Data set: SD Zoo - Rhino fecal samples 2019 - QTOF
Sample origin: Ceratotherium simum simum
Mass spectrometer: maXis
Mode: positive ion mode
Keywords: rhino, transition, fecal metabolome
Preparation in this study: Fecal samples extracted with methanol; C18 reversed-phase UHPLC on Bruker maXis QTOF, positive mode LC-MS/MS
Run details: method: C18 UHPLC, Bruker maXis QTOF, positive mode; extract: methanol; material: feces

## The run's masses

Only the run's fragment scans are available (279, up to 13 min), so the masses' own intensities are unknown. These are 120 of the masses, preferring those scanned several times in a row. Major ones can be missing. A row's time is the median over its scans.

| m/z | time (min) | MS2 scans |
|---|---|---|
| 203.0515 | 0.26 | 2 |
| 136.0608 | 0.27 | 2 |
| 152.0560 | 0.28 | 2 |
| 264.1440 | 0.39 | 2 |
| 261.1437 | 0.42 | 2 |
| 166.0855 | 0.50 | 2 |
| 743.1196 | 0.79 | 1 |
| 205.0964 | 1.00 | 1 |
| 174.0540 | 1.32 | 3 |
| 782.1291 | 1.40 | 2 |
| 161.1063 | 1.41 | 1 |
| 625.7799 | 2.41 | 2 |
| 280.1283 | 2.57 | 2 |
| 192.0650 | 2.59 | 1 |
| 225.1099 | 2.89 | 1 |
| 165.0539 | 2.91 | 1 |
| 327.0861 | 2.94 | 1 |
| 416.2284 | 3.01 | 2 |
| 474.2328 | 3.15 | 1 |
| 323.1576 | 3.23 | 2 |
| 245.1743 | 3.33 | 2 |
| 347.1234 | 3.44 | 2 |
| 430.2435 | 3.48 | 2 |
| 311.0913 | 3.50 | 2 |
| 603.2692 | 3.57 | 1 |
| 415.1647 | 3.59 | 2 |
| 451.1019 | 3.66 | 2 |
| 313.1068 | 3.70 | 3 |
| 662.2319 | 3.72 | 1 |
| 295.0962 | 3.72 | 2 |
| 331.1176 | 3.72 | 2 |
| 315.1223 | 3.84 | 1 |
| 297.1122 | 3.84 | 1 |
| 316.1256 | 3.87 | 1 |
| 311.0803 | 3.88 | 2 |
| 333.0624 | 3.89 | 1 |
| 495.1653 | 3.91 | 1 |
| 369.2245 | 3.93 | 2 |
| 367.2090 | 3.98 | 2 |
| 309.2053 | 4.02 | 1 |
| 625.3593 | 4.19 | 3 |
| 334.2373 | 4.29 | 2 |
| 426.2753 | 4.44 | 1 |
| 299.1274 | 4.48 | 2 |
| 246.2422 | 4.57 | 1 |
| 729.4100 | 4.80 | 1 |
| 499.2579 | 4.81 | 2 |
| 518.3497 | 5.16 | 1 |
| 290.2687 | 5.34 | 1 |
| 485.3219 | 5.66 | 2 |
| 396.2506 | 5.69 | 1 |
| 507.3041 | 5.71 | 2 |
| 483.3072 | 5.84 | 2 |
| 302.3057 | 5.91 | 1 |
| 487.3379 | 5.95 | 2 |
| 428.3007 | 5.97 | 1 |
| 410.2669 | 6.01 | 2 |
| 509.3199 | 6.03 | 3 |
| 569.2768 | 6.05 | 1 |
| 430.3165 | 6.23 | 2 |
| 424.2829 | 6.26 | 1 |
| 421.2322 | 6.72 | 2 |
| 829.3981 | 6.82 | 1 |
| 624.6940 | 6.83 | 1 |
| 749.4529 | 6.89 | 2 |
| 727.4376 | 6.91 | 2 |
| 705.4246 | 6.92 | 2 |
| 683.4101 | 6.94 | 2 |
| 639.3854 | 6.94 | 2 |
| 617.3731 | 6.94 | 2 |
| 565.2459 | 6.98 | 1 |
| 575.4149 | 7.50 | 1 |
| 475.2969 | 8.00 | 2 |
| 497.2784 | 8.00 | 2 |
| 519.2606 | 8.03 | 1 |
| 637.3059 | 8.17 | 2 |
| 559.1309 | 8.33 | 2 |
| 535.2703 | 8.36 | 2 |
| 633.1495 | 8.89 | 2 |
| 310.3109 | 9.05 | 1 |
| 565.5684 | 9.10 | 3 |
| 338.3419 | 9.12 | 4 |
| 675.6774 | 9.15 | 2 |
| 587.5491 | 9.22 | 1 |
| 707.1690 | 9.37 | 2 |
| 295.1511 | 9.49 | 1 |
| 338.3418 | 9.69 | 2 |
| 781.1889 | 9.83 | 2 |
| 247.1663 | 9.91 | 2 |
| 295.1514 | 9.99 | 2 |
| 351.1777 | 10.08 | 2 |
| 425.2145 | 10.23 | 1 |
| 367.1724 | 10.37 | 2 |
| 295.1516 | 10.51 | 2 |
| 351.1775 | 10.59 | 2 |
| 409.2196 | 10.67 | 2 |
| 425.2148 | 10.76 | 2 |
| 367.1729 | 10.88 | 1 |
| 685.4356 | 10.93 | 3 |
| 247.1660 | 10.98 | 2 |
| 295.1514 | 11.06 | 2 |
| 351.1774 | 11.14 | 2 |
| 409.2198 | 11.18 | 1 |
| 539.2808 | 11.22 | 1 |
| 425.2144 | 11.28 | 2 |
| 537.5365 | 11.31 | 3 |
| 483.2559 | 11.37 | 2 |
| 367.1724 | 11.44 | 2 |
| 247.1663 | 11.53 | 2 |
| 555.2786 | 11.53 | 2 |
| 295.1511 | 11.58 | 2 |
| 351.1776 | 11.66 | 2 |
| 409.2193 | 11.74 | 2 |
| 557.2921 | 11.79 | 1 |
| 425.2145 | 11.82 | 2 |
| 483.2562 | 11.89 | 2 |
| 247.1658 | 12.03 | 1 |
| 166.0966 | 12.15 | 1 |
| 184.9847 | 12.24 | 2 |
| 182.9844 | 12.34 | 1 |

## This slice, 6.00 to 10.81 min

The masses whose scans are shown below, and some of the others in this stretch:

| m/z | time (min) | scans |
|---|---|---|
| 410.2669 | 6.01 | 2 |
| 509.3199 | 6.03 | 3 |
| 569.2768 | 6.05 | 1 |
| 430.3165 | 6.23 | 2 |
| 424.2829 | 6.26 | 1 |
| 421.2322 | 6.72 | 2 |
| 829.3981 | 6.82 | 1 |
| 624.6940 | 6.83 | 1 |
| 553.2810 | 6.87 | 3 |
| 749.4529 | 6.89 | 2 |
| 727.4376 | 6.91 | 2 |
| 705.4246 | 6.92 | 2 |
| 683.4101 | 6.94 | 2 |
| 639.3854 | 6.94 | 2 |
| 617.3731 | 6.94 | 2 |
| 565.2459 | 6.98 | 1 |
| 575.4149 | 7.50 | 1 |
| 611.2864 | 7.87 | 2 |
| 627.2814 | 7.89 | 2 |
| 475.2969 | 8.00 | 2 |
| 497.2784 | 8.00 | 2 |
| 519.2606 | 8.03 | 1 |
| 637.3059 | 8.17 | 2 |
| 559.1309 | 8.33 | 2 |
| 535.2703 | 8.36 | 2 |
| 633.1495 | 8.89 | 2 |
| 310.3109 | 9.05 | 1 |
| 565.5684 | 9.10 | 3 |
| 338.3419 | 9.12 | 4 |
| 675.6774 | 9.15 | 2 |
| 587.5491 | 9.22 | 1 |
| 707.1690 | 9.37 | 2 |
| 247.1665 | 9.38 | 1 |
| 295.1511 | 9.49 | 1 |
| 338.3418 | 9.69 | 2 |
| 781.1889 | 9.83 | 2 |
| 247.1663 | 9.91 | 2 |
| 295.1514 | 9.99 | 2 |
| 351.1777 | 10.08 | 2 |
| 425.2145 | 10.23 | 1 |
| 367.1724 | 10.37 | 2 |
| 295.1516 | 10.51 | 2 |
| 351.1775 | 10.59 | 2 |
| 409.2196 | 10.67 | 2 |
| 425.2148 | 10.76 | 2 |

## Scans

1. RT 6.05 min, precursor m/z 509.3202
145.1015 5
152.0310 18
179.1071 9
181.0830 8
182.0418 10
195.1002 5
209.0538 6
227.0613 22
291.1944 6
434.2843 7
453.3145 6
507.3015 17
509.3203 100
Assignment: Likely formula C25H46N2O7 ([M+Na]+, ion C25H46N2NaO7+). A better scan would help confirm this. (p = 0.86).
Peaks: m/z 145.1015 C11H13+ | m/z 152.0310 C5H7NNaO3+ | m/z 195.1002 C11H15O3+ | m/z 227.0613 C7H12N2NaO5+ | m/z 291.1944 C18H27O3+ | m/z 434.2843 C23H41NNaO5+ loss of C2H5NO2 | m/z 453.3145 C24H46NaO6+ loss of CN2O | m/z 509.3203 C25H46N2NaO7+ precursor

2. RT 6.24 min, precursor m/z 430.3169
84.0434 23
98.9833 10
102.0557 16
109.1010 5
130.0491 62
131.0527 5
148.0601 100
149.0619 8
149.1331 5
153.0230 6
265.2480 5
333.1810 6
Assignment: Tentatively 2-(12-hydroxyoctadecanoylamino)pentanedioic acid, CCCCCCC(O)CCCCCCCCCCC(=O)NC(CCC(=O)O)C(=O)O or a related isomer (C23H43NO6, [M+H]+). (p = 0.53). Likely class: Carboxylic acids and derivatives.
Structure candidates for C23H43NO6 [M+H]+, most likely first: 2-(12-hydroxyoctadecanoylamino)pentanedioic acid, CCCCCCC(O)CCCCCCCCCCC(=O)NC(CCC(=O)O)C(=O)O: 0.33 | 3-hydroxyoctadecanoyl glutamic acid, CCCCCCCCCCCCCCCC(O)CC(=O)NC(CCC(=O)O)C(=O)O (in silico): 0.06 | something else: 0.61
Peaks: m/z 84.0434 C4H6NO+ | m/z 102.0557 C4H8NO2+ | m/z 109.1010 C8H13+ | m/z 130.0491 C5H8NO3+ | m/z 148.0601 C5H10NO4+ | m/z 265.2480 C18H33O+ loss of C5H11NO5

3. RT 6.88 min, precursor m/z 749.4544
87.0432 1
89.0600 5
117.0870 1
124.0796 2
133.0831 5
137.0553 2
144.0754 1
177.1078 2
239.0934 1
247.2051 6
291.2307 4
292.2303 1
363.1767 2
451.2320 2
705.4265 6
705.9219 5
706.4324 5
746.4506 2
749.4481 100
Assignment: Best ion formula, uncertain: C34H69O17+. A better scan would help confirm this. (p = 0.74).
Peaks: m/z 87.0432 C4H7O2+ | m/z 89.0600 C4H9O2+ | m/z 247.2051 C17H27O+ | m/z 291.2307 C19H31O2+ | m/z 363.1767 C20H27O6+ | m/z 705.4265 C32H65O16+ loss of C2H4O | m/z 749.4481 C34H69O17+ precursor

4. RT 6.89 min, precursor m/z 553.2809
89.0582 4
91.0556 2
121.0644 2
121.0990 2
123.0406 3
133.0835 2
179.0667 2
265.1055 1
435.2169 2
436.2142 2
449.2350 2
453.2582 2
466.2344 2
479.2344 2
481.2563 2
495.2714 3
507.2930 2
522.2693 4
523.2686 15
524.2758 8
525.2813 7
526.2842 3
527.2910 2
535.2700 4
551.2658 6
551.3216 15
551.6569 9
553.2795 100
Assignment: Neutral losses: H2O to 535.2700, CO to 525.2813, CH2O to 523.2686. Low-mass fragments fit 89.0582 C4H9O2+. Commonly read as 89.0582 (polyethylene glycol unit), though other structures fit. Formula: undetermined. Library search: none.

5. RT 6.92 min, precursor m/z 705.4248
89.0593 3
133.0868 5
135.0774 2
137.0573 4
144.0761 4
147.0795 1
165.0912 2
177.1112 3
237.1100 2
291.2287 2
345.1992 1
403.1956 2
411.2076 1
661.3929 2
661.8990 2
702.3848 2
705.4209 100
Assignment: Best ion formula, uncertain: C32H65O16+. A better scan would help confirm this. (p = 0.76).
Peaks: m/z 89.0593 C4H9O2+ | m/z 137.0573 C8H9O2+ | m/z 147.0795 C10H11O+ | m/z 165.0912 C10H13O2+ | m/z 177.1112 C8H17O4+ | m/z 237.1100 C13H17O4+ | m/z 291.2287 C19H31O2+ | m/z 661.3929 C30H61O15+ loss of C2H4O | m/z 705.4209 C32H65O16+ precursor

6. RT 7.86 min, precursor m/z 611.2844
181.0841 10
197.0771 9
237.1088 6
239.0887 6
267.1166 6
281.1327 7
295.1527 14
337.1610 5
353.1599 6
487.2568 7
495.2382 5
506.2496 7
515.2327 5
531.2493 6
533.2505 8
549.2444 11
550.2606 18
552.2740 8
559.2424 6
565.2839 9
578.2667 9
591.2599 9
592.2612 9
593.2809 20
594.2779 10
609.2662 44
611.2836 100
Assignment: Best ion formula, uncertain: C35H39N4O6+. (p = 0.80). Likely class: Tetrapyrroles and derivatives.
Structure candidates for C35H38N4O6 [M+H]+, most likely first: C=Cc1c2[nH]c(c1C)C=c1[nH]c(c(CCC(=O)O)c1C)=Cc1[nH]c(c(C)c1CCC(=O)O)C=c1[nH]c(c(C)c1CCC(=O)O)=C2: 0.11 | something else: 0.89
Peaks: m/z 181.0841 C10H13O3+ | m/z 197.0771 C5H13N2O6+ | m/z 267.1166 C21H15+ | m/z 281.1327 C22H17+ | m/z 487.2568 C30H35N2O4+ loss of C5H4N2O2 | m/z 495.2382 C30H31N4O3+ loss of C5H8O3 | m/z 506.2496 C30H36NO6+ loss of C5H3N3 | m/z 515.2327 C34H31N2O3+ | m/z 531.2493 C31H35N2O6+ loss of C4H4N2 | m/z 533.2505 C33H33N4O3+ loss of C2H6O3 | m/z 549.2444 C33H33N4O4+ loss of C2H6O2 | m/z 550.2606 C34H36N3O4+ loss of CH3NO2 | m/z 611.2836 C35H39N4O6+ precursor

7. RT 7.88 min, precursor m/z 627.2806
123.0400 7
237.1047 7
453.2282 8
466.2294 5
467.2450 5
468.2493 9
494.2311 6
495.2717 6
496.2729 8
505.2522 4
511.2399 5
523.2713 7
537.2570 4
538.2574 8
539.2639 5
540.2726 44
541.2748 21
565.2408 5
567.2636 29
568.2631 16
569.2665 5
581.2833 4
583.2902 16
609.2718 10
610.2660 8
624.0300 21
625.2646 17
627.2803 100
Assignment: Best ion formula, uncertain: C35H39N4O7+. A better scan would help confirm this. (p = 0.72).
Structure candidates for C35H38N4O7 [M+H]+, most likely first: CCC1c2cc3[nH]c4c(c3C)C(=O)C(O)(C(=O)OC)c4c3nc(cc4[nH]c(cc(n2)C1C)c(C(C)=O)c4C)C(C)C3CCC(=O)O: 0.25 | something else: 0.75
Peaks: m/z 237.1047 C8H17N2O6+ | m/z 494.2311 C32H32NO4+ loss of C3H7N3O3 | m/z 538.2574 C34H36NO5+ loss of CH3N3O2 | m/z 539.2639 C32H35N4O4+ loss of C3H4O3 | m/z 540.2726 C34H38NO5+ loss of CHN3O2 | m/z 565.2408 C33H33N4O5+ loss of C2H6O2 | m/z 583.2902 C34H39N4O5+ loss of CO2 | m/z 609.2718 C35H37N4O6+ loss of H2O | m/z 627.2803 C35H39N4O7+ precursor

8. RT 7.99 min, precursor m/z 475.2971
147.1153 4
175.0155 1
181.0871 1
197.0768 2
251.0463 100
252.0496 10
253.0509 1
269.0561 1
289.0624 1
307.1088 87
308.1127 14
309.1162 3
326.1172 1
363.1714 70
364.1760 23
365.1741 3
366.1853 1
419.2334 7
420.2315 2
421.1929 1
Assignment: Likely formula C28H43O4P ([M+H]+, ion C28H44O4P+). (p = 0.90). Likely class: Organic phosphoric acids and derivatives.
Peaks: m/z 307.1088 C16H20O4P+ loss of C12H24 | m/z 363.1714 C20H28O4P+ loss of C8H16 | m/z 419.2334 C24H36O4P+ loss of C4H8

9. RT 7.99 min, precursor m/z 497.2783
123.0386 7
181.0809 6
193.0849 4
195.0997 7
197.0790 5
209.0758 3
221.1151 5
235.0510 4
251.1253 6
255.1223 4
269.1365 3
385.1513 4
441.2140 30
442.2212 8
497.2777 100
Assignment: Appears at about the same time as scan 8, and together they fit one molecule, C28H43O4P, as [M+H]+ there and [M+Na]+ here. Going by this scan only: [M+H]+ of C24H40N4O5S; best candidate, uncertain: Cc1c(C)c(S(=O)(=O)NC(N)=NCCCC(N)C(=O)OC(C)(C)C)c(C)c2c1OC(C)(C)CC2. A better scan would help confirm this. (p = 0.53).
Structure candidates for C24H40N4O5S [M+H]+, most likely first: Cc1c(C)c(S(=O)(=O)NC(N)=NCCCC(N)C(=O)OC(C)(C)C)c(C)c2c1OC(C)(C)CC2: 0.53 | something else: 0.47
Peaks: m/z 181.0809 C5H13N2O5+ | m/z 193.0849 C11H13O3+ | m/z 195.0997 C11H15O3+ | m/z 221.1151 C13H17O3+ | m/z 385.1513 C16H25N4O5S+ loss of C8H16 | m/z 441.2140 C20H33N4O5S+ loss of C4H8 | m/z 497.2777 C24H41N4O5S+ precursor

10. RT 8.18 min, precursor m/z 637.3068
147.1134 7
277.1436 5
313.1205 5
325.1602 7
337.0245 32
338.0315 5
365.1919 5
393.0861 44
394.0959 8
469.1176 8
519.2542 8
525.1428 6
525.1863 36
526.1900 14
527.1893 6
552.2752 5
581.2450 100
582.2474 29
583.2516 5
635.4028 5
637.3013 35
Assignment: Formula: undetermined. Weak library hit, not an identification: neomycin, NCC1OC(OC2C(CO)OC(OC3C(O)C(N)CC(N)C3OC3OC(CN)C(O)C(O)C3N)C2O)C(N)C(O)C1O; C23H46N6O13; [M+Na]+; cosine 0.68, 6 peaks.

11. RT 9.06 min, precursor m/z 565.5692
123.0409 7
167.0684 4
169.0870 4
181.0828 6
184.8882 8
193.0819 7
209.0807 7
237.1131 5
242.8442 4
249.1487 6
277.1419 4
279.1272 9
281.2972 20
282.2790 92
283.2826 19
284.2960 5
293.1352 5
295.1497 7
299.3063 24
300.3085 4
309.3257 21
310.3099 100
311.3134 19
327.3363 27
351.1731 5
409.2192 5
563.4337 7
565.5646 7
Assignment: [M+H]+ of C36H72N2O2; probably N-[2-(hexadecanoylamino)ethyl]octadecanamide, CCCCCCCCCCCCCCCCCC(=O)NCCNC(=O)CCCCCCCCCCCCCCC or a near isomer. (p = 0.71).
Peaks: m/z 282.2790 C18H36NO+ | m/z 299.3063 C18H39N2O+ | m/z 309.3257 C20H41N2+ | m/z 310.3099 C20H40NO+ | m/z 327.3363 C20H43N2O+ | m/z 565.5646 C36H73N2O2+ precursor

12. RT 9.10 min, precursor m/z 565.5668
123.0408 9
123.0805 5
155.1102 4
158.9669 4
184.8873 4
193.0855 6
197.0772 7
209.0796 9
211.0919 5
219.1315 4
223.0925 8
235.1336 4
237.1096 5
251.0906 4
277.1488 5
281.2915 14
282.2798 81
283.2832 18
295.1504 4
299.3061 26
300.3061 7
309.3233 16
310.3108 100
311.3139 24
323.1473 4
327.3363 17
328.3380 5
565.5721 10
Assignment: [M+H]+ of C36H72N2O2; probably N-[2-(hexadecanoylamino)ethyl]octadecanamide, CCCCCCCCCCCCCCCCCC(=O)NCCNC(=O)CCCCCCCCCCCCCCC or a near isomer. (p = 0.71).
Peaks: m/z 123.0805 C8H11O+ | m/z 281.2915 C18H37N2+ | m/z 282.2798 C18H36NO+ | m/z 299.3061 C18H39N2O+ | m/z 309.3233 C20H41N2+ | m/z 310.3108 C20H40NO+ | m/z 327.3363 C20H43N2O+

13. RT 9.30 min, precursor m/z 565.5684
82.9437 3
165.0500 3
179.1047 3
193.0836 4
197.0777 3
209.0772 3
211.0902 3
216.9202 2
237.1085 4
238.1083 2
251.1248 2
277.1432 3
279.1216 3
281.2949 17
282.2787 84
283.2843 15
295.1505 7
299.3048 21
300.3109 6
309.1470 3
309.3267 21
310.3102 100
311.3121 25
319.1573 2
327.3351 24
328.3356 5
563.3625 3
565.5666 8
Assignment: [M+H]+ of C36H72N2O2; probably N-[2-(hexadecanoylamino)ethyl]octadecanamide, CCCCCCCCCCCCCCCCCC(=O)NCCNC(=O)CCCCCCCCCCCCCCC or a near isomer. (p = 0.72).
Peaks: m/z 281.2949 C18H37N2+ | m/z 282.2787 C18H36NO+ | m/z 299.3048 C18H39N2O+ | m/z 309.3267 C20H41N2+ | m/z 310.3102 C20H40NO+ | m/z 327.3351 C20H43N2O+ | m/z 565.5666 C36H73N2O2+ precursor

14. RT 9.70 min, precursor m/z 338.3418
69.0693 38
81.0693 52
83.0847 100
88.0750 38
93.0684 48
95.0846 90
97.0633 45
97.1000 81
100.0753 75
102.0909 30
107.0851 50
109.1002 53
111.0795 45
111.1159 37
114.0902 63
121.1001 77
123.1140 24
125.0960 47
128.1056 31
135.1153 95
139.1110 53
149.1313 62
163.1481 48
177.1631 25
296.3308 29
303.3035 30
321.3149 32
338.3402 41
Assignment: Likely formula C22H43NO ([M+H]+, ion C22H44NO+). (p = 0.95). Likely class: Fatty Acyls.
Peaks: m/z 69.0693 C5H9+ | m/z 81.0693 C6H9+ | m/z 83.0847 C6H11+ | m/z 88.0750 C4H10NO+ | m/z 93.0684 C7H9+ | m/z 95.0846 C7H11+ | m/z 97.0633 C6H9O+ | m/z 97.1000 C7H13+ | m/z 100.0753 C5H10NO+ | m/z 102.0909 C5H12NO+ | m/z 107.0851 C8H11+ | m/z 109.1002 C8H13+ | m/z 111.0795 C7H11O+ | m/z 111.1159 C8H15+ | m/z 114.0902 C6H12NO+ | m/z 121.1001 C9H13+ | m/z 125.0960 C8H13O+ | m/z 128.1056 C7H14NO+ | m/z 135.1153 C10H15+ | m/z 139.1110 C9H15O+ loss of C13H29N | m/z 149.1313 C11H17+ | m/z 163.1481 C12H19+ | m/z 177.1631 C13H21+ | m/z 296.3308 C20H42N+ loss of C2H2O | m/z 303.3035 C22H39+ loss of H2O + NH3 | m/z 321.3149 C22H41O+ loss of NH3 | m/z 338.3402 C22H44NO+ precursor

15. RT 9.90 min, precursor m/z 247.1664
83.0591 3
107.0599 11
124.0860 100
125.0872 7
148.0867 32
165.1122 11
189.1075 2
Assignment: Best ion formula, uncertain: C12H19N6+. (p = 0.74).
Peaks: m/z 107.0599 C6H7N2+ loss of C6H12N4 | m/z 124.0860 C6H10N3+ loss of C6H9N3 | m/z 148.0867 C8H10N3+ loss of C4H9N3 | m/z 165.1122 C8H13N4+ loss of C4H6N2

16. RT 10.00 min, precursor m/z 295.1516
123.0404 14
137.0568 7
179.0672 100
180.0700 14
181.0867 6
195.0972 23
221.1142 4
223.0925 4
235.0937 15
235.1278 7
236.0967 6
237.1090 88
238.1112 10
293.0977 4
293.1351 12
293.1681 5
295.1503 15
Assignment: Best ion formula, uncertain: C14H24NaO5+. (p = 0.80).
Structure candidates for C14H24O5 [M+Na]+, most likely first: 1,2-bis[(4S)-2,2-dimethyl-1,3-dioxolan-4-yl]but-3-en-2-ol, C=CC(O)(CC1COC(C)(C)O1)C1COC(C)(C)O1: 0.16 | something else: 0.84
Peaks: m/z 137.0568 C6H10NaO2+ loss of C8H14O3 | m/z 179.0672 C8H12NaO3+ loss of C6H12O2 | m/z 195.0972 C9H16NaO3+ loss of C5H8O2 | m/z 235.0937 C11H16NaO4+ loss of C3H8O | m/z 235.1278 C12H20NaO3+ loss of C2H4O2 | m/z 295.1503 C14H24NaO5+ precursor

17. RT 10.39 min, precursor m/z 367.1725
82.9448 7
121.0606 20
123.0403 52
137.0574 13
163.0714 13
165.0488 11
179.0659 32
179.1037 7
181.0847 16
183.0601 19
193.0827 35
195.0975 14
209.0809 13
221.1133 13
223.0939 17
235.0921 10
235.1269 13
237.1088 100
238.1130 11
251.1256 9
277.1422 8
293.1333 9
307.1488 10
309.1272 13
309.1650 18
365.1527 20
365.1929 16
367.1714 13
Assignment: Likely formula C17H28O7 ([M+Na]+, ion C17H28NaO7+). A better scan would help confirm this. (p = 0.78).
Peaks: m/z 121.0606 C6H10NaO+ | m/z 163.0714 C8H12NaO2+ | m/z 179.0659 C8H12NaO3+ loss of C9H16O4 | m/z 181.0847 C10H13O3+ loss of C7H15NaO4 | m/z 183.0601 C7H12NaO4+ loss of C10H16O3 | m/z 195.0975 C9H16NaO3+ loss of C8H12O4 | m/z 209.0809 C11H13O4+ | m/z 221.1133 C11H18NaO3+ loss of C6H10O4 | m/z 235.0921 C11H16NaO4+ loss of C6H12O3 | m/z 235.1269 C12H20NaO3+ loss of C5H8O4 | m/z 277.1422 C16H21O4+ | m/z 307.1488 C15H24NaO5+ loss of C2H4O2 | m/z 309.1272 C14H22NaO6+ loss of C3H6O | m/z 367.1714 C17H28NaO7+ precursor

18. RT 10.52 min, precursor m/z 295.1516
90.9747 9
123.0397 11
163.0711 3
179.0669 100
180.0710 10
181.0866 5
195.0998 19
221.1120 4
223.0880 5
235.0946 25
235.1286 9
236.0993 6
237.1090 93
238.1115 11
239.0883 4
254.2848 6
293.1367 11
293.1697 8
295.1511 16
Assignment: Best ion formula, uncertain: C14H24NaO5+. (p = 0.80).
Structure candidates for C14H24O5 [M+Na]+, most likely first: 1,2-bis[(4S)-2,2-dimethyl-1,3-dioxolan-4-yl]but-3-en-2-ol, C=CC(O)(CC1COC(C)(C)O1)C1COC(C)(C)O1: 0.16 | something else: 0.84
Peaks: m/z 179.0669 C8H12NaO3+ loss of C6H12O2 | m/z 195.0998 C11H15O3+ | m/z 221.1120 C11H18NaO3+ loss of C3H6O2 | m/z 235.1286 C12H20NaO3+ loss of C2H4O2 | m/z 295.1511 C14H24NaO5+ precursor

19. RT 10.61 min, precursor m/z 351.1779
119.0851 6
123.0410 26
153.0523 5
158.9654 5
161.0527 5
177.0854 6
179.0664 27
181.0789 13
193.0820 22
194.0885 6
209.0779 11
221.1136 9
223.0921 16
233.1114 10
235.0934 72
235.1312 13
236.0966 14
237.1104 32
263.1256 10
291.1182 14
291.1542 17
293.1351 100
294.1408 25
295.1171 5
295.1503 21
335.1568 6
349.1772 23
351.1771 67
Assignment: Likely formula C17H28O6 ([M+Na]+, ion C17H28NaO6+). (p = 0.81).
Peaks: m/z 119.0851 C9H11+ | m/z 177.0854 C9H14NaO2+ loss of C8H14O4 | m/z 179.0664 C8H12NaO3+ loss of C9H16O3 | m/z 193.0820 C9H14NaO3+ loss of C8H14O3 | m/z 223.0921 C10H16NaO4+ loss of C7H12O2 | m/z 233.1114 C12H18NaO3+ loss of C5H10O3 | m/z 235.0934 C11H16NaO4+ loss of C6H12O2 | m/z 235.1312 C14H19O3+ | m/z 237.1104 C13H17O4+ | m/z 291.1182 C14H20NaO5+ loss of C3H8O | m/z 291.1542 C15H24NaO4+ loss of C2H4O2 | m/z 351.1771 C17H28NaO6+ precursor

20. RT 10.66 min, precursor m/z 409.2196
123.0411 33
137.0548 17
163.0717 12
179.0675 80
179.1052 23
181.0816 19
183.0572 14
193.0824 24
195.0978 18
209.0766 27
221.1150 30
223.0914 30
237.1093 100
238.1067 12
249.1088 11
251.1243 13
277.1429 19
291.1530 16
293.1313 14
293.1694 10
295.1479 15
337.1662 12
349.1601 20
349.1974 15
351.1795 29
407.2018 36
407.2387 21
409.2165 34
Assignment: Neutral losses: C2H4O2 to 349.1974. Candidate ion formulas, none certain: C20H34NaO7+ 0.15. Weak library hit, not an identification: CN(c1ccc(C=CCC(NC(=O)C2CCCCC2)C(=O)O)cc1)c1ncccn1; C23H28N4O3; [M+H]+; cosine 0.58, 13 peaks.

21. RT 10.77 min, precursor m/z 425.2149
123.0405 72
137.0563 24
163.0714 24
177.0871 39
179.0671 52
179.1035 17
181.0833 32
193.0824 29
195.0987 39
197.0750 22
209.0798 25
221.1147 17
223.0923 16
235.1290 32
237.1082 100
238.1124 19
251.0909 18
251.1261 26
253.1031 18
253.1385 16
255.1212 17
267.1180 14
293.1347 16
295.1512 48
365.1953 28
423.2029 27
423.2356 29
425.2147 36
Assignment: Likely formula C20H34O8 ([M+Na]+, ion C20H34NaO8+). (p = 0.90).
Peaks: m/z 137.0563 C6H10NaO2+ | m/z 163.0714 C8H12NaO2+ | m/z 177.0871 C9H14NaO2+ | m/z 193.0824 C9H14NaO3+ | m/z 197.0750 C8H14NaO4+ | m/z 209.0798 C11H13O4+ | m/z 223.0923 C10H16NaO4+ | m/z 251.1261 C14H19O4+ | m/z 253.1385 C12H22NaO4+ loss of C8H12O4 | m/z 255.1212 C13H19O5+ loss of C7H15NaO3 | m/z 293.1347 C14H22NaO5+ loss of C6H12O3 | m/z 365.1953 C20H29O6+ | m/z 425.2147 C20H34NaO8+ precursor

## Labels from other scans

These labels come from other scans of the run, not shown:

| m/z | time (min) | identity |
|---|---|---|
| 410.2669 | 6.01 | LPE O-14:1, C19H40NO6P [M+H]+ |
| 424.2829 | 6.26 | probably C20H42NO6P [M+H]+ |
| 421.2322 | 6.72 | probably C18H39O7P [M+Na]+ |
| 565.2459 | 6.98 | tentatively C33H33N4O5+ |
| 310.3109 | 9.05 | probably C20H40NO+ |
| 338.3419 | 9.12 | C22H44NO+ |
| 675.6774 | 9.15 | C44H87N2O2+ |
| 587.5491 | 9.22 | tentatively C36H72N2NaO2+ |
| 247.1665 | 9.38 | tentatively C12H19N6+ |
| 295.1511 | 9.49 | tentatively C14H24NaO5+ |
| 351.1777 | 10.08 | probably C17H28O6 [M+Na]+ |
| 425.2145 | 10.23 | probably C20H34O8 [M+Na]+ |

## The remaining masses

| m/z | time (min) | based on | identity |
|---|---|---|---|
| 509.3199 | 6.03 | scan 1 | probably C25H46N2O7 [M+Na]+ |
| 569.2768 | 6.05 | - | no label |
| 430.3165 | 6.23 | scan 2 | tentatively 2-(12-hydroxyoctadecanoylamino)pentanedioic acid or an isomer, C23H43NO6 [M+H]+ |
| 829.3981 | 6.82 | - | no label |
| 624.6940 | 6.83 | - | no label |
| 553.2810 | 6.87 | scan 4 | no label |
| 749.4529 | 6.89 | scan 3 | tentatively C34H69O17+ |
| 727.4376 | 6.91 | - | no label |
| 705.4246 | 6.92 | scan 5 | tentatively C32H65O16+ |
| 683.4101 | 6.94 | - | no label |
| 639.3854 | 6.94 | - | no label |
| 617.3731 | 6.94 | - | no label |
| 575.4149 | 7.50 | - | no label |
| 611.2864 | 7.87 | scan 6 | tentatively C35H39N4O6+ |
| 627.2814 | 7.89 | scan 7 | tentatively C35H39N4O7+ |
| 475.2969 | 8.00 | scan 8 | probably C28H43O4P [M+H]+ |
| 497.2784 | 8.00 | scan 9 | tentatively Cc1c(C)c(S(=O)(=O)NC(N)=NCCCC(N)C(=O)OC(C)(C)C)c(C)c2c1OC(C)(C)CC2, C24H40N4O5S [M+H]+ |
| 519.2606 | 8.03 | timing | probably [M+Na]+ of the molecule that gives 497.2784 (C24H40N4O5S) |
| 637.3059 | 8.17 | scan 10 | no label |
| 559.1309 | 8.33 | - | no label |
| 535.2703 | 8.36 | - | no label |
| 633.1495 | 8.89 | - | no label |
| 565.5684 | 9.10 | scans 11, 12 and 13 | likely N-[2-(hexadecanoylamino)ethyl]octadecanamide or an isomer, C36H72N2O2 [M+H]+, usually a lab contaminant |
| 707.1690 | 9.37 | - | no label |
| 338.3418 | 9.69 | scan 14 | probably C22H43NO [M+H]+ |
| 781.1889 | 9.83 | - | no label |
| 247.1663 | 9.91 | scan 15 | tentatively C12H19N6+ |
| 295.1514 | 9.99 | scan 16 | tentatively C14H24NaO5+ |
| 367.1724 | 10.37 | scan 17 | probably C17H28O7 [M+Na]+ |
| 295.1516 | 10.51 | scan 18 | tentatively C14H24NaO5+ |
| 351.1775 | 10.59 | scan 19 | probably C17H28O6 [M+Na]+ |
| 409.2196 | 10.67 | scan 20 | no label |
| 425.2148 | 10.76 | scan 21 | probably C20H34O8 [M+Na]+ |

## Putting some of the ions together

- At 8.00 min, 2 masses probably come from one molecule, tentatively Cc1c(C)c(S(=O)(=O)NC(N)=NCCCC(N)C(=O)OC(C)(C)C)c(C)c2c1OC(C)(C)CC2 (C24H40N4O5S): 497.2784 [M+H]+ and 519.2606 [M+Na]+.